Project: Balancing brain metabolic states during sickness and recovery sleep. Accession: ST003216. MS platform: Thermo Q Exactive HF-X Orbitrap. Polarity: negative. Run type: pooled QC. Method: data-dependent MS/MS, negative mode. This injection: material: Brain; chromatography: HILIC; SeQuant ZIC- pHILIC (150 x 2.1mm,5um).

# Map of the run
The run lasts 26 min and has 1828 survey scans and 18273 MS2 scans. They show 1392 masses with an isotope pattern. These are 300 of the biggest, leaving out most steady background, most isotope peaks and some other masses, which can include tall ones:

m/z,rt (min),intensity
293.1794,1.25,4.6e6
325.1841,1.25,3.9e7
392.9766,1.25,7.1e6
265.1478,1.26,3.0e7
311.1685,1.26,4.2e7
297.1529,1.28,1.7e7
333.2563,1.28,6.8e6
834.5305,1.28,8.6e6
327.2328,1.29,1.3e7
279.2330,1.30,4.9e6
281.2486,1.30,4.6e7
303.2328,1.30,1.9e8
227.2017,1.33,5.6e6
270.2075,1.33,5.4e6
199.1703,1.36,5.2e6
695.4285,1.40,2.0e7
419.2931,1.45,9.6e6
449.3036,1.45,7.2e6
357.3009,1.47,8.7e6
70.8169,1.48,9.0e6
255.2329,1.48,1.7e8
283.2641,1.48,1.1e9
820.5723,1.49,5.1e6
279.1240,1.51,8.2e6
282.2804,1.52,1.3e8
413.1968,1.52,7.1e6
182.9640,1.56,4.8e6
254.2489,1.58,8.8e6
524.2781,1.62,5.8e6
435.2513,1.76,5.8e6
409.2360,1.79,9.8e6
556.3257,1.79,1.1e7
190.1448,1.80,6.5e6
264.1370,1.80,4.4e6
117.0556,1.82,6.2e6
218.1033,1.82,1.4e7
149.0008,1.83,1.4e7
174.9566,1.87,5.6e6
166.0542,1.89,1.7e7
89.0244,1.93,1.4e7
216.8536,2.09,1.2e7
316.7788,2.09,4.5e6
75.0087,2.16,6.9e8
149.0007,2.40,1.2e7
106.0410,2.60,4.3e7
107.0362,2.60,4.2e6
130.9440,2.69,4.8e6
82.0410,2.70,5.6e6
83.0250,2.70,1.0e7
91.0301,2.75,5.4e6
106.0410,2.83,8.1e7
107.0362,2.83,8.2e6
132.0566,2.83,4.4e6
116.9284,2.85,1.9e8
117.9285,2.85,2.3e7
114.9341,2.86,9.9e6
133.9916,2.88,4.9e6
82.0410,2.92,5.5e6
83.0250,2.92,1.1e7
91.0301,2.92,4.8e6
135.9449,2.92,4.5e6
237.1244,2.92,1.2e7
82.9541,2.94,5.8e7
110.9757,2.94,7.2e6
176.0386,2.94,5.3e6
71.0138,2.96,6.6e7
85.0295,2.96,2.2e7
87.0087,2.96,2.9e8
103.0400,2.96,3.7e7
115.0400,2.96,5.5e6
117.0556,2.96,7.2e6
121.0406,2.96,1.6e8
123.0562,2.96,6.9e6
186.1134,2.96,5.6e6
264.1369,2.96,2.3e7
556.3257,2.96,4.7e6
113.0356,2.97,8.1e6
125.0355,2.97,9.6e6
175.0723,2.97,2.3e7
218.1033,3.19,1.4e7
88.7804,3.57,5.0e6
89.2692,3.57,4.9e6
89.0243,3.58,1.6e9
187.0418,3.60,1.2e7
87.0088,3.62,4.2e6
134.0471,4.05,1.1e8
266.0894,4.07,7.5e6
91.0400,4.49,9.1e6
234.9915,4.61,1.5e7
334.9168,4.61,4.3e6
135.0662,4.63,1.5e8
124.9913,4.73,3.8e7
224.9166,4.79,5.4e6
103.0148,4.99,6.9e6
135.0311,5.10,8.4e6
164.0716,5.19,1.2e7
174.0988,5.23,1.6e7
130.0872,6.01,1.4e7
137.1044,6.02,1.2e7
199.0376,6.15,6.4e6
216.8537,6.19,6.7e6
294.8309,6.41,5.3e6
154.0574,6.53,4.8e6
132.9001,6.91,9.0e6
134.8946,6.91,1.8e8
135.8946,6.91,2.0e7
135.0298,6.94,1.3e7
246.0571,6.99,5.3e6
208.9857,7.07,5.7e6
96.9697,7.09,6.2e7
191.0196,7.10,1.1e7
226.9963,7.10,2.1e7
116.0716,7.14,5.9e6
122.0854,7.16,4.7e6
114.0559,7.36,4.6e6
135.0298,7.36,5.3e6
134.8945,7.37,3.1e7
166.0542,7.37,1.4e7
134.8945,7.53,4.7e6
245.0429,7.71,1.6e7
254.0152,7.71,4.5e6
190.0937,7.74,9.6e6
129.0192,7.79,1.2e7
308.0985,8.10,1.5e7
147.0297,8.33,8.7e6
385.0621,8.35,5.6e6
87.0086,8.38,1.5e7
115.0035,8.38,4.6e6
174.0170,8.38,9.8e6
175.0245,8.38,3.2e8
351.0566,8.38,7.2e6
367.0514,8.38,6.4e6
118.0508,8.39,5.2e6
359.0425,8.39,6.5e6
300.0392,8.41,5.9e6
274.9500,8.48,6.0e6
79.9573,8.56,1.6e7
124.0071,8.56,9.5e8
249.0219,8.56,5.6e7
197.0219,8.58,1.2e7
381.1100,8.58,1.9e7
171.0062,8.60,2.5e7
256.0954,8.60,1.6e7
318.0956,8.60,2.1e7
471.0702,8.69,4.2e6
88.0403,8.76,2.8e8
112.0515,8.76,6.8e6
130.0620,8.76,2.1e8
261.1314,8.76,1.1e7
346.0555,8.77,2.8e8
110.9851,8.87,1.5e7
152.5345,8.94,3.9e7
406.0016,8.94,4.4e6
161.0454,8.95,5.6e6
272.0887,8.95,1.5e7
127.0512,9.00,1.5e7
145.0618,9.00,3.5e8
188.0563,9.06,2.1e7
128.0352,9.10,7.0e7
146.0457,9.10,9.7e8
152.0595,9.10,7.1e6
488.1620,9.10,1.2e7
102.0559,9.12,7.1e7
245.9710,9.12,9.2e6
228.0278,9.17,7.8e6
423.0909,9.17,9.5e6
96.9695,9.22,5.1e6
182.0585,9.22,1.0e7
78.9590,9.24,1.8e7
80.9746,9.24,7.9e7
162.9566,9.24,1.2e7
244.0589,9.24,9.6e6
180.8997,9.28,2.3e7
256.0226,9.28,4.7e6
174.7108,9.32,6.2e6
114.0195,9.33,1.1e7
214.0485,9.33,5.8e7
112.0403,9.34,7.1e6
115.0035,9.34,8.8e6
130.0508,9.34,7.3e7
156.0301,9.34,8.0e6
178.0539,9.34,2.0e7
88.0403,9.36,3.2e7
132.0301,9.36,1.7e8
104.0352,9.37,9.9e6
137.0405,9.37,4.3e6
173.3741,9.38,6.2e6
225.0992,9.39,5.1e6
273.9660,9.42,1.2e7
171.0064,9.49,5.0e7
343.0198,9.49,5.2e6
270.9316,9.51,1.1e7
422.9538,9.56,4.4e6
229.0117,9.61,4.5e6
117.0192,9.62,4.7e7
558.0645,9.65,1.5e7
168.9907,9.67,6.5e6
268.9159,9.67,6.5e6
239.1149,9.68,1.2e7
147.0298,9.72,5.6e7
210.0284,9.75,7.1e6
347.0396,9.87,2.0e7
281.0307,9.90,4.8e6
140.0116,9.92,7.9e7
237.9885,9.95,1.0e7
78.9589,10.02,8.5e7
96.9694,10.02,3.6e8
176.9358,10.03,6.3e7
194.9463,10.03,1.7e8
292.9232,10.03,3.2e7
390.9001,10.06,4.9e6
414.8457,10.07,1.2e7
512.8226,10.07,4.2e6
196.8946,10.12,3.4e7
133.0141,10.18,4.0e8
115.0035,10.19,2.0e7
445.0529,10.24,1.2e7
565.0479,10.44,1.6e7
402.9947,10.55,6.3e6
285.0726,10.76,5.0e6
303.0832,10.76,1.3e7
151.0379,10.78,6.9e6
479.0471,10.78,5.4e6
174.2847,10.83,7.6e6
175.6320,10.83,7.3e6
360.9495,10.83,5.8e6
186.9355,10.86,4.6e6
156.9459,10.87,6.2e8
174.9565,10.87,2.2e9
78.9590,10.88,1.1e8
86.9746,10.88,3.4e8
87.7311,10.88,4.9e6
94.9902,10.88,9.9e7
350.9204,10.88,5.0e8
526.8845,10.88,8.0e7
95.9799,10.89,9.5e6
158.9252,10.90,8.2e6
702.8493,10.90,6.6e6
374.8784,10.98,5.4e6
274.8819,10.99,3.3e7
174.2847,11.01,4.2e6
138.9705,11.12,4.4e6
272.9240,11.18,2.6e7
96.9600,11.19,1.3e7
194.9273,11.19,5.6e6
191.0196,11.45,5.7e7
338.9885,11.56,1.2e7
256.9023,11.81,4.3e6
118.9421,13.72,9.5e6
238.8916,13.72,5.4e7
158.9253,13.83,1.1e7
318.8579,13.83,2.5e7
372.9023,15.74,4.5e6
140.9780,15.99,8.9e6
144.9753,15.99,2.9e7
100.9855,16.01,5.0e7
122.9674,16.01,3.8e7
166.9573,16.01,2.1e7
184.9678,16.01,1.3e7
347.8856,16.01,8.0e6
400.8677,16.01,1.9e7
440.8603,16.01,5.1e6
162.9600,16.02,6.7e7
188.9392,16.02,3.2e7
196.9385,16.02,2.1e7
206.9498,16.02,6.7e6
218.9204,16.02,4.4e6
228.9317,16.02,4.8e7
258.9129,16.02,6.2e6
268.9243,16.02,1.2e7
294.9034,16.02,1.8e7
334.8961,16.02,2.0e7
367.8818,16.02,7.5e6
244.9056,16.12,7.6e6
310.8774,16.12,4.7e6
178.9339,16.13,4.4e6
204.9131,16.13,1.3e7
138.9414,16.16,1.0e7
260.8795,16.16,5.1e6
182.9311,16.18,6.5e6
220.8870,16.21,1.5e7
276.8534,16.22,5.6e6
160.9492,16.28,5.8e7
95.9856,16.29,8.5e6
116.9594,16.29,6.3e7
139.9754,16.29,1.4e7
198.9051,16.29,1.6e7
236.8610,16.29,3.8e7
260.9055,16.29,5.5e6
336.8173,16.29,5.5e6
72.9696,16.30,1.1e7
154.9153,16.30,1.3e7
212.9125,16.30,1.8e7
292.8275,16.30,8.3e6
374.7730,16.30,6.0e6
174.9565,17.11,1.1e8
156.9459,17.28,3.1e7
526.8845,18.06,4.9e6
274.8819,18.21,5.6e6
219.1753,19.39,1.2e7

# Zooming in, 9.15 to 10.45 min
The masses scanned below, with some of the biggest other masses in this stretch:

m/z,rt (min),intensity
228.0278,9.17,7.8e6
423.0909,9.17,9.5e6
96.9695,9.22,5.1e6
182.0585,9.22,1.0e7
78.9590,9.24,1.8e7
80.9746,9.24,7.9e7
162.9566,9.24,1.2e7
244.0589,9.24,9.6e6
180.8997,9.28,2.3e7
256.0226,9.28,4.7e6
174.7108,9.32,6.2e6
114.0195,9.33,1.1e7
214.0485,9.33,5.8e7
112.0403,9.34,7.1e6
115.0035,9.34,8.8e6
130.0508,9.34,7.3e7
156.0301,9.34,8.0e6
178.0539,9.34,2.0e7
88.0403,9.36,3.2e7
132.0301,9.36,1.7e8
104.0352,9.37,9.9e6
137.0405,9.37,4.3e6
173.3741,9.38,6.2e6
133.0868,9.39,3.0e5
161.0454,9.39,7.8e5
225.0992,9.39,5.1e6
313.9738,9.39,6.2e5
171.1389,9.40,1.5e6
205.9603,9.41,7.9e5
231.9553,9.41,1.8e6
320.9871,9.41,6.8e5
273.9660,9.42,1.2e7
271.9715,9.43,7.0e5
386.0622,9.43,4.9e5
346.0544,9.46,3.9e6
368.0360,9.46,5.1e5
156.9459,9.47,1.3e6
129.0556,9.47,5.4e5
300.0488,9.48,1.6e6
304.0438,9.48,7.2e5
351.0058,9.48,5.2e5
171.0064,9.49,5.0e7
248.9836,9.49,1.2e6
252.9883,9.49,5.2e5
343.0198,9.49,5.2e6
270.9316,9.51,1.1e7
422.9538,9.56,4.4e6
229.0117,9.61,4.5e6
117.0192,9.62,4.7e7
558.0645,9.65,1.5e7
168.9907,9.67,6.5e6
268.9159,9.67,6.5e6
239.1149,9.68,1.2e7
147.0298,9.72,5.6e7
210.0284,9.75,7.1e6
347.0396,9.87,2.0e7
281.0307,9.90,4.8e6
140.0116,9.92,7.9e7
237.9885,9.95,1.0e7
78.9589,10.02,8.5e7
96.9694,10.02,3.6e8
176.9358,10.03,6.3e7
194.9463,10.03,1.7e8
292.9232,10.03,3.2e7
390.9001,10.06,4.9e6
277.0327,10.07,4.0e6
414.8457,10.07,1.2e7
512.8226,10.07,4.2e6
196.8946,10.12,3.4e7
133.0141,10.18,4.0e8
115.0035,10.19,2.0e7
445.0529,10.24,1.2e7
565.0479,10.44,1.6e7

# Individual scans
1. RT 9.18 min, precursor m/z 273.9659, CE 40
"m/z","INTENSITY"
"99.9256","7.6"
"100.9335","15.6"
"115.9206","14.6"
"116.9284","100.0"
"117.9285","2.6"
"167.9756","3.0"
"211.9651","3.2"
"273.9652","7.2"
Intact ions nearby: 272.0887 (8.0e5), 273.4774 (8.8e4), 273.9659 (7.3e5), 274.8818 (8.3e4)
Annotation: Reads as inorganic or metal-containing ion. Confidence 0.80.

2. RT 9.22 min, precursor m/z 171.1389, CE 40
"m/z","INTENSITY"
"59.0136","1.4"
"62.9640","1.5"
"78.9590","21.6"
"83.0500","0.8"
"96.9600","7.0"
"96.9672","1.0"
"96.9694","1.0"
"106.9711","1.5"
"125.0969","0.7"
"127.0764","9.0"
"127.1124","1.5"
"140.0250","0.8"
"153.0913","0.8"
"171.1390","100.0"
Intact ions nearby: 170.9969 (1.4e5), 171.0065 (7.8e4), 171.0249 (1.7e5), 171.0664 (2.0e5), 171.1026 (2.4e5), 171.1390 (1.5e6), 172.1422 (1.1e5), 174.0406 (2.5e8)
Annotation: Ion formula probably C10H19O2-. A better scan would help confirm this.

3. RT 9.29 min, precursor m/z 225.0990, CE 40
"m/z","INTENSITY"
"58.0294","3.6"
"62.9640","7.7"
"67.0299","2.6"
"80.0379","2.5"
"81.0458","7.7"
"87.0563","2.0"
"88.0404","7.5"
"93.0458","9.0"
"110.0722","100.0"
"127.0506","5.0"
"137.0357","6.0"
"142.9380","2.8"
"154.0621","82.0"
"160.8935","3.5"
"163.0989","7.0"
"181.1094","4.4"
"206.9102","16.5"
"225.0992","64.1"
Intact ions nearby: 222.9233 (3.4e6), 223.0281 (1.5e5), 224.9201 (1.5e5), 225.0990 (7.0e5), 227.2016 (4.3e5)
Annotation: C9H13N4O3-; most likely C9H14N4O3 as [M-H]-. No structure assigned. Confidence 0.96.
Ranked candidates for C9H14N4O3 [M-H]-: Alanylhistidine, CC(N)C(=O)NC(Cc1cnc[nH]1)C(=O)O 0.42 | Carnosine, NCCC(=O)NC(Cc1cnc[nH]1)C(=O)O 0.34 | none of these 0.24
Assigned peaks: m/z 81.0458 C4H5N2- | m/z 88.0404 C3H6NO2- | m/z 93.0458 C5H5N2- | m/z 110.0722 C5H8N3- | m/z 127.0506 C5H7N2O2- (loss of C4H6N2O) | m/z 137.0357 C6H5N2O2- (loss of C3H8N2O) | m/z 154.0621 C6H8N3O2- (loss of C3H5NO) | m/z 163.0989 C8H11N4- (loss of CH2O3) | m/z 181.1094 C8H13N4O- (loss of CO2) | m/z 225.0992 precursor

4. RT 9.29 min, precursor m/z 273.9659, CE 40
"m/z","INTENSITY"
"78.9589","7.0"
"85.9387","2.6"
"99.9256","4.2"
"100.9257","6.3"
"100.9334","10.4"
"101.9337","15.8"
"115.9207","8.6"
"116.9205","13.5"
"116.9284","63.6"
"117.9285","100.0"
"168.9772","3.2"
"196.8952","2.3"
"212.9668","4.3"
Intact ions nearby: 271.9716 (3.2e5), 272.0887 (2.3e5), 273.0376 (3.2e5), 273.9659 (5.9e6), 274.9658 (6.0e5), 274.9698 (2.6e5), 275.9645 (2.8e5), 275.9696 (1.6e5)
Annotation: Reads as inorganic or metal-containing ion. Confidence 0.80.

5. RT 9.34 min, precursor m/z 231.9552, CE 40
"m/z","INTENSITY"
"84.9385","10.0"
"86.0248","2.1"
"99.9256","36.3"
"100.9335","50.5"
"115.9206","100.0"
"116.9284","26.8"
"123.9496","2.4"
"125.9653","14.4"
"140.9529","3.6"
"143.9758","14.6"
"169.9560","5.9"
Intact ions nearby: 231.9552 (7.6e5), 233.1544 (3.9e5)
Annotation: Reads as inorganic or metal-containing ion. Confidence 0.80.

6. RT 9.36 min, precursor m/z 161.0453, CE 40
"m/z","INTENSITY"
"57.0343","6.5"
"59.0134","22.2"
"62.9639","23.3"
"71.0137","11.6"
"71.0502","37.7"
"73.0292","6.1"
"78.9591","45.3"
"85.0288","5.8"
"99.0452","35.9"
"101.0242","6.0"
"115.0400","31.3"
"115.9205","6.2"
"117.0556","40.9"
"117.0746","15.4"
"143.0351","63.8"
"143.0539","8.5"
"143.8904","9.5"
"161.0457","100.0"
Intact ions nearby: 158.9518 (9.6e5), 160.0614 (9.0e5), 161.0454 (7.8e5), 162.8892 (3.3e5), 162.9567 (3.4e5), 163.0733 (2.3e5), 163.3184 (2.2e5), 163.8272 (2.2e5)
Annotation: Ion formula C6H9O5-; adduct and structure open. Confidence 1.00.
Assigned peaks: m/z 57.0343 C3H5O- | m/z 59.0134 C2H3O2- | m/z 71.0137 C3H3O2- (loss of C3H6O3) | m/z 71.0502 C4H7O- (loss of C2H2O4) | m/z 73.0292 C3H5O2- (loss of C3H4O3) | m/z 85.0288 C4H5O2- (loss of C2H4O3) | m/z 99.0452 C5H7O2- (loss of CH2O3) | m/z 101.0242 C4H5O3- (loss of C2H4O2) | m/z 115.0400 C5H7O3- (loss of CH2O2) | m/z 117.0556 C5H9O3- (loss of CO2) | m/z 143.0351 C6H7O4- (loss of H2O) | m/z 161.0457 precursor

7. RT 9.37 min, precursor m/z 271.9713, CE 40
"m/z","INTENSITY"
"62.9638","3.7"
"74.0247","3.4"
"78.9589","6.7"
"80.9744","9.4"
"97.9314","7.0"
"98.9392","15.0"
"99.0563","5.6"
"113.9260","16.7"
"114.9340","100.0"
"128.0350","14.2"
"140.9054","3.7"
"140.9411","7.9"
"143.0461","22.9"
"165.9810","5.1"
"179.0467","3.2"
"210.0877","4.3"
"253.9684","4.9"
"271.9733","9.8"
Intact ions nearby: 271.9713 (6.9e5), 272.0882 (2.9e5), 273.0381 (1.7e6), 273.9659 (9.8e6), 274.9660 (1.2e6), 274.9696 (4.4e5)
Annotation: Unknown.

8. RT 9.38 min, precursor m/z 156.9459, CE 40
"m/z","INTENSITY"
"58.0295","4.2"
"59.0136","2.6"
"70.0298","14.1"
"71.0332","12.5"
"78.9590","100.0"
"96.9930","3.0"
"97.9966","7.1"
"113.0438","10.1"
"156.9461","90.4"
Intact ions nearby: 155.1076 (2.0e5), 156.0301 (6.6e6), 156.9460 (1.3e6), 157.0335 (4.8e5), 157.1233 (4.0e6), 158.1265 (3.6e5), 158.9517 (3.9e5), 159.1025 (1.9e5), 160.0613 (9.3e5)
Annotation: Reads as inorganic or metal-containing ion. Confidence 0.80. The spectrum may be mixed.

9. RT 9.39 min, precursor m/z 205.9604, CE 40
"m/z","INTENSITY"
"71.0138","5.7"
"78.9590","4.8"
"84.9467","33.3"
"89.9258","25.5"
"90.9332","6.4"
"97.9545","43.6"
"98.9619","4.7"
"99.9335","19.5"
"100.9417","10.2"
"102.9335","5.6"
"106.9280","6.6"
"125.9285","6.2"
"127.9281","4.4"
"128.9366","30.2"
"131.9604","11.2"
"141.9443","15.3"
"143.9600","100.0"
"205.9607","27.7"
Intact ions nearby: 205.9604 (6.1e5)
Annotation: Reads as inorganic or metal-containing ion. Confidence 0.80.

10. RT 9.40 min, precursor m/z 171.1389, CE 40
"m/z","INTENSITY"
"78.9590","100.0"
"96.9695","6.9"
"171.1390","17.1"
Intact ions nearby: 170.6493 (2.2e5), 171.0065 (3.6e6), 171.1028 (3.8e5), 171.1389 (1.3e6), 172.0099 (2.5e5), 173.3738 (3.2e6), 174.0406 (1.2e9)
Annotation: C10H19O2-; most likely C10H20O2 as [M-H]-. No structure assigned. Much of the strong signal is not assigned to this ion. The spectrum may be mixed.

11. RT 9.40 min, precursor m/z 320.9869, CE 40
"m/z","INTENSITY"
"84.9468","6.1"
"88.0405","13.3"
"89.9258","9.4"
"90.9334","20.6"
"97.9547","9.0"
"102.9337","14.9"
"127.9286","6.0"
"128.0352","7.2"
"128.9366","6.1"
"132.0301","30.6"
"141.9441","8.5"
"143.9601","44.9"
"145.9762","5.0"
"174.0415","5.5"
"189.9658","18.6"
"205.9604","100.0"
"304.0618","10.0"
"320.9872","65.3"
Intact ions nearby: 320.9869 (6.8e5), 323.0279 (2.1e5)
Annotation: Reads as inorganic or metal-containing ion. Confidence 0.80.

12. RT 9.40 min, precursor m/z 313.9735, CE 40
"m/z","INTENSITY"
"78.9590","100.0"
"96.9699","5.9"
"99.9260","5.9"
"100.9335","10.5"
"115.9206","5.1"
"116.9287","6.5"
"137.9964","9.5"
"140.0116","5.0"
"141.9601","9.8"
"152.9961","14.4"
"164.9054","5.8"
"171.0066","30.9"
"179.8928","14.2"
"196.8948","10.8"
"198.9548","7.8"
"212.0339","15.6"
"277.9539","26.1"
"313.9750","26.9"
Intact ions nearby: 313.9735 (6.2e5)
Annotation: Reads as inorganic or metal-containing ion. Confidence 0.80.

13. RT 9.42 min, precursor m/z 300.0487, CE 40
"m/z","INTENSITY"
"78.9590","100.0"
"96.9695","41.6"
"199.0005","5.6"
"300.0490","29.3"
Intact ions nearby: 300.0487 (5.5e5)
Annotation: Tentatively N-Acetyl-D-Glucosamine 6-Phosphate, CC(=O)NC1C(O)OC(COP(=O)(O)O)C(O)C1O (C8H16NO9P, [M-H]-). Confidence 0.61.
Ranked candidates for C8H16NO9P [M-H]-: N-Acetyl-D-Glucosamine 6-Phosphate, CC(=O)NC1C(O)OC(COP(=O)(O)O)C(O)C1O 0.61 | CC(=O)NC(C=O)C(O)C(O)C(O)COP(=O)(O)O 0.07 | none of these 0.32
Assigned peaks: m/z 78.9590 O3P- | m/z 96.9695 H2O4P- | m/z 199.0005 C4H8O7P- | m/z 300.0490 precursor

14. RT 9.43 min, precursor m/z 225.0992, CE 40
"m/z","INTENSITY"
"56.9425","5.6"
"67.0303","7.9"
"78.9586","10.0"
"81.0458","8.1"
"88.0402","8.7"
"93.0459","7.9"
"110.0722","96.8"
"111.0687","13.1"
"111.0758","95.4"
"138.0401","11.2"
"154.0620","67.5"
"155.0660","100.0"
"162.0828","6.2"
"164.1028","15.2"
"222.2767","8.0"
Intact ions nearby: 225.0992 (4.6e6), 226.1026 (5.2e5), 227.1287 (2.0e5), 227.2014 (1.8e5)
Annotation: Ion formula C9H13N4O3-; adduct and structure open. Much of the strong signal is not assigned to this ion.

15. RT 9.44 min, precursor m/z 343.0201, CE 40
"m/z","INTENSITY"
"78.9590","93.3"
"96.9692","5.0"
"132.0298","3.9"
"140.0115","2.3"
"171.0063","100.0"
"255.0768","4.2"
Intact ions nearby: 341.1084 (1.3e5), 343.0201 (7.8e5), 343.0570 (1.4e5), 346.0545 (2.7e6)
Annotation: Ion formula probably C6H17O12P2-. Confidence 0.86.
Assigned peaks: m/z 78.9590 O3P- | m/z 96.9692 H2O4P- | m/z 171.0063 C3H8O6P-

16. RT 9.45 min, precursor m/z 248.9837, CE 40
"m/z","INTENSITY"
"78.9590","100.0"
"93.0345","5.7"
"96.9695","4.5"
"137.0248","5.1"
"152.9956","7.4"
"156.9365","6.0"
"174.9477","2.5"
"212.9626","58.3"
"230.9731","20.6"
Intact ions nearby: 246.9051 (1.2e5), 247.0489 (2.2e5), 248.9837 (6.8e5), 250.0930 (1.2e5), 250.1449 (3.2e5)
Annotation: Reads as inorganic or metal-containing ion. Confidence 0.80.

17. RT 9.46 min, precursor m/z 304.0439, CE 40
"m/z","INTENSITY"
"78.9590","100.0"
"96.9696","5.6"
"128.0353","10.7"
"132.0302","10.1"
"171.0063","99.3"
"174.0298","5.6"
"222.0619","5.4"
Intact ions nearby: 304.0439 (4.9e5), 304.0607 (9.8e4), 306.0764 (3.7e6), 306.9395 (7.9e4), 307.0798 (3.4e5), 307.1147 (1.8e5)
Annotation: Tentatively glycero-3-phosphoserine, NC(COP(=O)(O)OCC(O)CO)C(=O)O (C6H14NO8P, [M+HCOO]-). Another ion of the same compound would help confirm this. Confidence 0.52.
Assigned peaks: m/z 78.9590 O3P- | m/z 96.9696 H2O4P- | m/z 128.0353 C5H6NO3- | m/z 132.0302 C4H6NO4- | m/z 171.0063 C3H8O6P- | m/z 222.0619 C7H12NO7- (loss of H3O3P)

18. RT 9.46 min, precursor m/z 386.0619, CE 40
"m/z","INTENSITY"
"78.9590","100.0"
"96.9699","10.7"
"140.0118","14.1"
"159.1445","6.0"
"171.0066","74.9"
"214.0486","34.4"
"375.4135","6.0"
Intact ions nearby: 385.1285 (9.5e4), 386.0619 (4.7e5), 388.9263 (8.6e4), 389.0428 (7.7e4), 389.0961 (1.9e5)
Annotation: Ranked ion formulas (unconfirmed): C8H22NO12P2- 0.30.

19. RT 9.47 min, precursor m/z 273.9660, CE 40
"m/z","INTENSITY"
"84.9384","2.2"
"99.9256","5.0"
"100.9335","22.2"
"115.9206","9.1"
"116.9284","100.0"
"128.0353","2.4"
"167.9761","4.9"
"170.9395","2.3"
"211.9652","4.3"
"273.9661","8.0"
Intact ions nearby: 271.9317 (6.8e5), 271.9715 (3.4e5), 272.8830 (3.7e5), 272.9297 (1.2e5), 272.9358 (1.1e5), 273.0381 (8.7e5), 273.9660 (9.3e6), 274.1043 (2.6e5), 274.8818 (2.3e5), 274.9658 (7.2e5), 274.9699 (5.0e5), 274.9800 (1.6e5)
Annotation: Reads as inorganic or metal-containing ion. Confidence 0.80.

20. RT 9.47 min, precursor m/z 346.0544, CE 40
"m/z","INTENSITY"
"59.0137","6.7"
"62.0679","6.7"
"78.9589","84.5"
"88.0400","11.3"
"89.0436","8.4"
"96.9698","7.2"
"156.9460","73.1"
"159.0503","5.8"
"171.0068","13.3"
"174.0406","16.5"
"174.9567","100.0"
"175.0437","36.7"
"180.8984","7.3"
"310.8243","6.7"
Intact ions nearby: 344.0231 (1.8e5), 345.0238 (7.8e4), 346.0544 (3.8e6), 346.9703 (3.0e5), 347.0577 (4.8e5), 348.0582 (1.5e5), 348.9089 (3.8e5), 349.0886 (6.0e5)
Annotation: Elutes with scan 13, and together they fit one molecule, C8H16NO9P, as [M-H]- there and [M+HCOO]- here. From this scan alone: Ion formula probably C10H13N5O7P-. A better scan would help confirm this.

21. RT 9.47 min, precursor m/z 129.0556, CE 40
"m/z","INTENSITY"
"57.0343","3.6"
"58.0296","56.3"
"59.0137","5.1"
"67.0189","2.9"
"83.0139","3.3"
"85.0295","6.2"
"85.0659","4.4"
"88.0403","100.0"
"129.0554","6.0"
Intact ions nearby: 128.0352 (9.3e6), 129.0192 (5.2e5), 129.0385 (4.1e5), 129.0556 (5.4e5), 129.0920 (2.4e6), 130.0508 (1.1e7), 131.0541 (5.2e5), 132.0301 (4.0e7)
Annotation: Ion formula C6H9O3-; adduct and structure open. The spectrum may be mixed.

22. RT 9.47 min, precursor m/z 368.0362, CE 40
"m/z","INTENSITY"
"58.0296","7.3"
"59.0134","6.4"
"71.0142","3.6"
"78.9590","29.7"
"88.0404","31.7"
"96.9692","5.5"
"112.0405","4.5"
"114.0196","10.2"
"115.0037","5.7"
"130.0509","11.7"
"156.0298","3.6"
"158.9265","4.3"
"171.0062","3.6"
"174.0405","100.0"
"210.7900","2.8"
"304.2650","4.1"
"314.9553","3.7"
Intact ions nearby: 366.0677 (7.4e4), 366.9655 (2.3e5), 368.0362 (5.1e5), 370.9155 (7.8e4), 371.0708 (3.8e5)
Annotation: Comes out with scan 13, and together they fit one molecule, C8H16NO9P, as [M-H]- there and [M-H+HCOONa]- here. Going by this scan only: Ranked ion formulas (unconfirmed): C16H15ClNO5S- 0.15.

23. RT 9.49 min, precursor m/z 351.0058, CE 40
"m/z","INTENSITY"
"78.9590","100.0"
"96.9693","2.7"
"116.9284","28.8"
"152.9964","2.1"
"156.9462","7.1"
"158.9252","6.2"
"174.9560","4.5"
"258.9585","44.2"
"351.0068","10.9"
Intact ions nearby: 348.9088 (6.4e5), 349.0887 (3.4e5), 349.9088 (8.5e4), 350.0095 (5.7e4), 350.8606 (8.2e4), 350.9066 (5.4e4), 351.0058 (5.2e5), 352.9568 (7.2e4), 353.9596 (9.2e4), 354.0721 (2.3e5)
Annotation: Reads as inorganic or metal-containing ion. Confidence 0.65.

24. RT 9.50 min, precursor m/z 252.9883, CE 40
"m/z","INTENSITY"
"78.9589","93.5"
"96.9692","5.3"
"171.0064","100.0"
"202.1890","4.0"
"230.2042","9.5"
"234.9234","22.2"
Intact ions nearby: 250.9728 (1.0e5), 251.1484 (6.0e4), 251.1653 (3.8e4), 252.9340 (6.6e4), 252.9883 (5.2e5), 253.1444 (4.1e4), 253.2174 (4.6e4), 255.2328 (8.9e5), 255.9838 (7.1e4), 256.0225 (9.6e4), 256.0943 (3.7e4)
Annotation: Ranked ion formulas (unconfirmed): C3H11O9P2- 0.74. Assuming C3H11O9P2-: assigned ions: 171.0064 C3H8O6P-, 96.9692 H2O4P-, 78.9589 O3P-.

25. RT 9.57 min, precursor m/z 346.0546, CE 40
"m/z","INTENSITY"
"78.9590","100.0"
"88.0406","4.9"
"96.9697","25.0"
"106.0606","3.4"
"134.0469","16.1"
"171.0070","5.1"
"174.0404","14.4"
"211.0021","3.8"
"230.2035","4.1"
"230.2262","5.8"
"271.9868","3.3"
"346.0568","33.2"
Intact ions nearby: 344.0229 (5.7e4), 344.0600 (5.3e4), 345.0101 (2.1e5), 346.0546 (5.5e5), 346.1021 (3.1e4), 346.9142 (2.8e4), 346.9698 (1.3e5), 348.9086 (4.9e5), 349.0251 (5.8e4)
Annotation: Comes out with scan 13, and the two masses fit one molecule, C8H16NO9P, as [M-H]- there and [M+HCOO]- here. Without that clue: Ion formula C10H13N5O7P-; adduct and structure open. Confidence 1.00.
Assigned peaks: m/z 78.9590 O3P- | m/z 88.0406 C3H6NO2- | m/z 96.9697 H2O4P- | m/z 134.0469 C5H4N5- | m/z 346.0568 precursor

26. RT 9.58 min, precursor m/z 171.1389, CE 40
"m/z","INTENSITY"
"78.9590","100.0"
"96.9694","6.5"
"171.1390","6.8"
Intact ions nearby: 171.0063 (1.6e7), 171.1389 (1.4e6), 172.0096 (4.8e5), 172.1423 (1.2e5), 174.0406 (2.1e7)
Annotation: C10H19O2-; most likely C10H20O2 as [M-H]-. No structure assigned. Much of the strong signal is not assigned to this ion. The spectrum may be mixed.

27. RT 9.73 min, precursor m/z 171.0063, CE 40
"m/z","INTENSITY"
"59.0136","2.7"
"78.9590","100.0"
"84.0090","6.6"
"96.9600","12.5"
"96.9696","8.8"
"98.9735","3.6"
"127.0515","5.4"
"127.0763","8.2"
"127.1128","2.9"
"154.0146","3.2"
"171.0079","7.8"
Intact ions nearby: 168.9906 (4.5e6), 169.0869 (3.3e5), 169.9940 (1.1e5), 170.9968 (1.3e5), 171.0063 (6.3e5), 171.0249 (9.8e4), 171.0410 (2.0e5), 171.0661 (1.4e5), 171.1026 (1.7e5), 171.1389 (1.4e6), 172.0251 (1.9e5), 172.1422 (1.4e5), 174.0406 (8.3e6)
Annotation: C3H8O6P-; most likely C3H9O6P as [M-H]-. No structure assigned. Confidence 0.93.
Ranked candidates for C3H9O6P [M-H]-: Glycerol 3-phosphate, O=P(O)(O)OCC(O)CO 0.28 | Glycerol 2-phosphate, O=P(O)(O)OC(CO)CO 0.23 | none of these 0.49
Assigned peaks: m/z 78.9590 O3P- (loss of C3H8O3) | m/z 96.9696 H2O4P- (loss of C3H6O2) | m/z 171.0079 precursor

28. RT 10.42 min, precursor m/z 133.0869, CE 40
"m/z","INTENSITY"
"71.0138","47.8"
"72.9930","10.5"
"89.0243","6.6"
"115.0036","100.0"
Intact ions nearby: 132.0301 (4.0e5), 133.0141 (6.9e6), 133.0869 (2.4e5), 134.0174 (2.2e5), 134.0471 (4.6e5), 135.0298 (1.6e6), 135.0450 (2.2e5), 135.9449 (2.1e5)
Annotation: Ion formula probably C6H13O3-. Much of the strong signal is not assigned to this ion. The spectrum may be mixed.

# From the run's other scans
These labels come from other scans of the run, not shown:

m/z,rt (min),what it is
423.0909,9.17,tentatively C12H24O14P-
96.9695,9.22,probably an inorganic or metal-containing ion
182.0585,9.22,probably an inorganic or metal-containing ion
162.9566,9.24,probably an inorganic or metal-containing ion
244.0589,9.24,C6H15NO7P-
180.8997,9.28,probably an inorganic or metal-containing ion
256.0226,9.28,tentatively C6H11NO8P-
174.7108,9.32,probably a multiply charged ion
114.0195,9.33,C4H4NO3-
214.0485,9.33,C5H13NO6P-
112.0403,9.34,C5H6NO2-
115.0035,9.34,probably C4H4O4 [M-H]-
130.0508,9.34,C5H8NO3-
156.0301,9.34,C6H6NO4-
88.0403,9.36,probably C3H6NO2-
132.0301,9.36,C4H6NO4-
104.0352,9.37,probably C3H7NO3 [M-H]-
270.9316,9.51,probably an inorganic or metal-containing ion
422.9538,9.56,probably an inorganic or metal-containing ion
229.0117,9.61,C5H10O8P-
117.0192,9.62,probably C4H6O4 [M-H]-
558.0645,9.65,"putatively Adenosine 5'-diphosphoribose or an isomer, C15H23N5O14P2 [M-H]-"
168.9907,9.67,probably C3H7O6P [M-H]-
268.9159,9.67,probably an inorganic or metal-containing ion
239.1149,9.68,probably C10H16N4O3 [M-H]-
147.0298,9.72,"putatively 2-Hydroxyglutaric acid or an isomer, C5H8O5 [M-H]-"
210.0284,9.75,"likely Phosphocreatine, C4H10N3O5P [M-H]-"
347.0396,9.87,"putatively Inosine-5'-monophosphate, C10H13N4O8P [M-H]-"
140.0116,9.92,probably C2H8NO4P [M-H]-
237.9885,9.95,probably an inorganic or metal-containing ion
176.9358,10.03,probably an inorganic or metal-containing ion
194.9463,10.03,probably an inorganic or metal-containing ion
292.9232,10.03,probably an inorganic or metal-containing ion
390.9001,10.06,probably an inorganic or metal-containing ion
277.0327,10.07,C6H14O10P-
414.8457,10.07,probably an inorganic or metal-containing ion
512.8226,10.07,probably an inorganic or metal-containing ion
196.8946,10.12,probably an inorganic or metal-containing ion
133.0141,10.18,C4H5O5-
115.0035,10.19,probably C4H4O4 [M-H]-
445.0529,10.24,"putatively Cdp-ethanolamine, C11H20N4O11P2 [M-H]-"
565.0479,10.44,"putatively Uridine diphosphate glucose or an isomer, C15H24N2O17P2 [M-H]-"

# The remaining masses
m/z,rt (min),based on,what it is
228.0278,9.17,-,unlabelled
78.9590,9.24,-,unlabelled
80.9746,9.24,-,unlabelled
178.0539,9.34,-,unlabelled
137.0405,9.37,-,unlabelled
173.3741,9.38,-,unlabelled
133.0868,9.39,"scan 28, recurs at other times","tentatively C6H13O3- (the spectrum may be mixed) (perhaps background, or a peak's tail)"
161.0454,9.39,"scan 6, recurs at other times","C6H9O5- (perhaps background, or a peak's tail)"
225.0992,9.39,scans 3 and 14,probably C9H14N4O3 [M-H]-
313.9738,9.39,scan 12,probably an inorganic or metal-containing ion
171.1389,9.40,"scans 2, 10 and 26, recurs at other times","probably C10H20O2 [M-H]- (the spectrum may be mixed) (perhaps background, or a peak's tail)"
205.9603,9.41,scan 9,probably an inorganic or metal-containing ion
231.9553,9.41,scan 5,probably an inorganic or metal-containing ion
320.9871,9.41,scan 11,probably an inorganic or metal-containing ion
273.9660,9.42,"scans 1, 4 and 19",probably an inorganic or metal-containing ion
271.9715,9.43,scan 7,unlabelled
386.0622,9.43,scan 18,unlabelled
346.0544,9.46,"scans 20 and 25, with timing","tentatively C10H13N5O7P-, though it may just be [M+HCOO]- of the molecule that gives 300.0488 (tentatively N-Acetyl-D-Glucosamine 6-Phosphate)"
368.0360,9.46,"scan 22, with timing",probably [M-H+HCOONa]- of the molecule that gives 300.0488 (tentatively N-Acetyl-D-Glucosamine 6-Phosphate)
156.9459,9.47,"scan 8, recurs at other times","probably an inorganic or metal-containing ion (perhaps background, or a peak's tail)"
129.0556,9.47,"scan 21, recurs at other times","probably C6H9O3- (the spectrum may be mixed) (perhaps background, or a peak's tail)"
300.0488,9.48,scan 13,"tentatively N-Acetyl-D-Glucosamine 6-Phosphate, C8H16NO9P [M-H]-"
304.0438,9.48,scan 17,"tentatively glycero-3-phosphoserine, C6H14NO8P [M+HCOO]-"
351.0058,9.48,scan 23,probably an inorganic or metal-containing ion
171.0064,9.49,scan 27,probably C3H9O6P [M-H]-
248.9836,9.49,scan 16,probably an inorganic or metal-containing ion
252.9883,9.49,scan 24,unlabelled
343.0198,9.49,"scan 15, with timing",probably [2M-H]- of the molecule that gives 171.0064 (C3H9O6P)
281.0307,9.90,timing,probably [2M-H]- of the molecule that gives 140.0116 (C2H8NO4P)
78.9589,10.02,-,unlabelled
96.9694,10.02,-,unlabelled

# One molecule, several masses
- At 9.48 min, 2 masses probably come from one molecule, tentatively N-Acetyl-D-Glucosamine 6-Phosphate (C8H16NO9P): 300.0488 [M-H]- and 368.0360 [M-H+HCOONa]-.
- At 9.49 min, 2 masses probably come from one molecule, C3H9O6P: 171.0064 [M-H]- and 343.0198 [2M-H]-.
- At 9.92 min, 2 masses probably come from one molecule, C2H8NO4P: 140.0116 [M-H]- and 281.0307 [2M-H]-.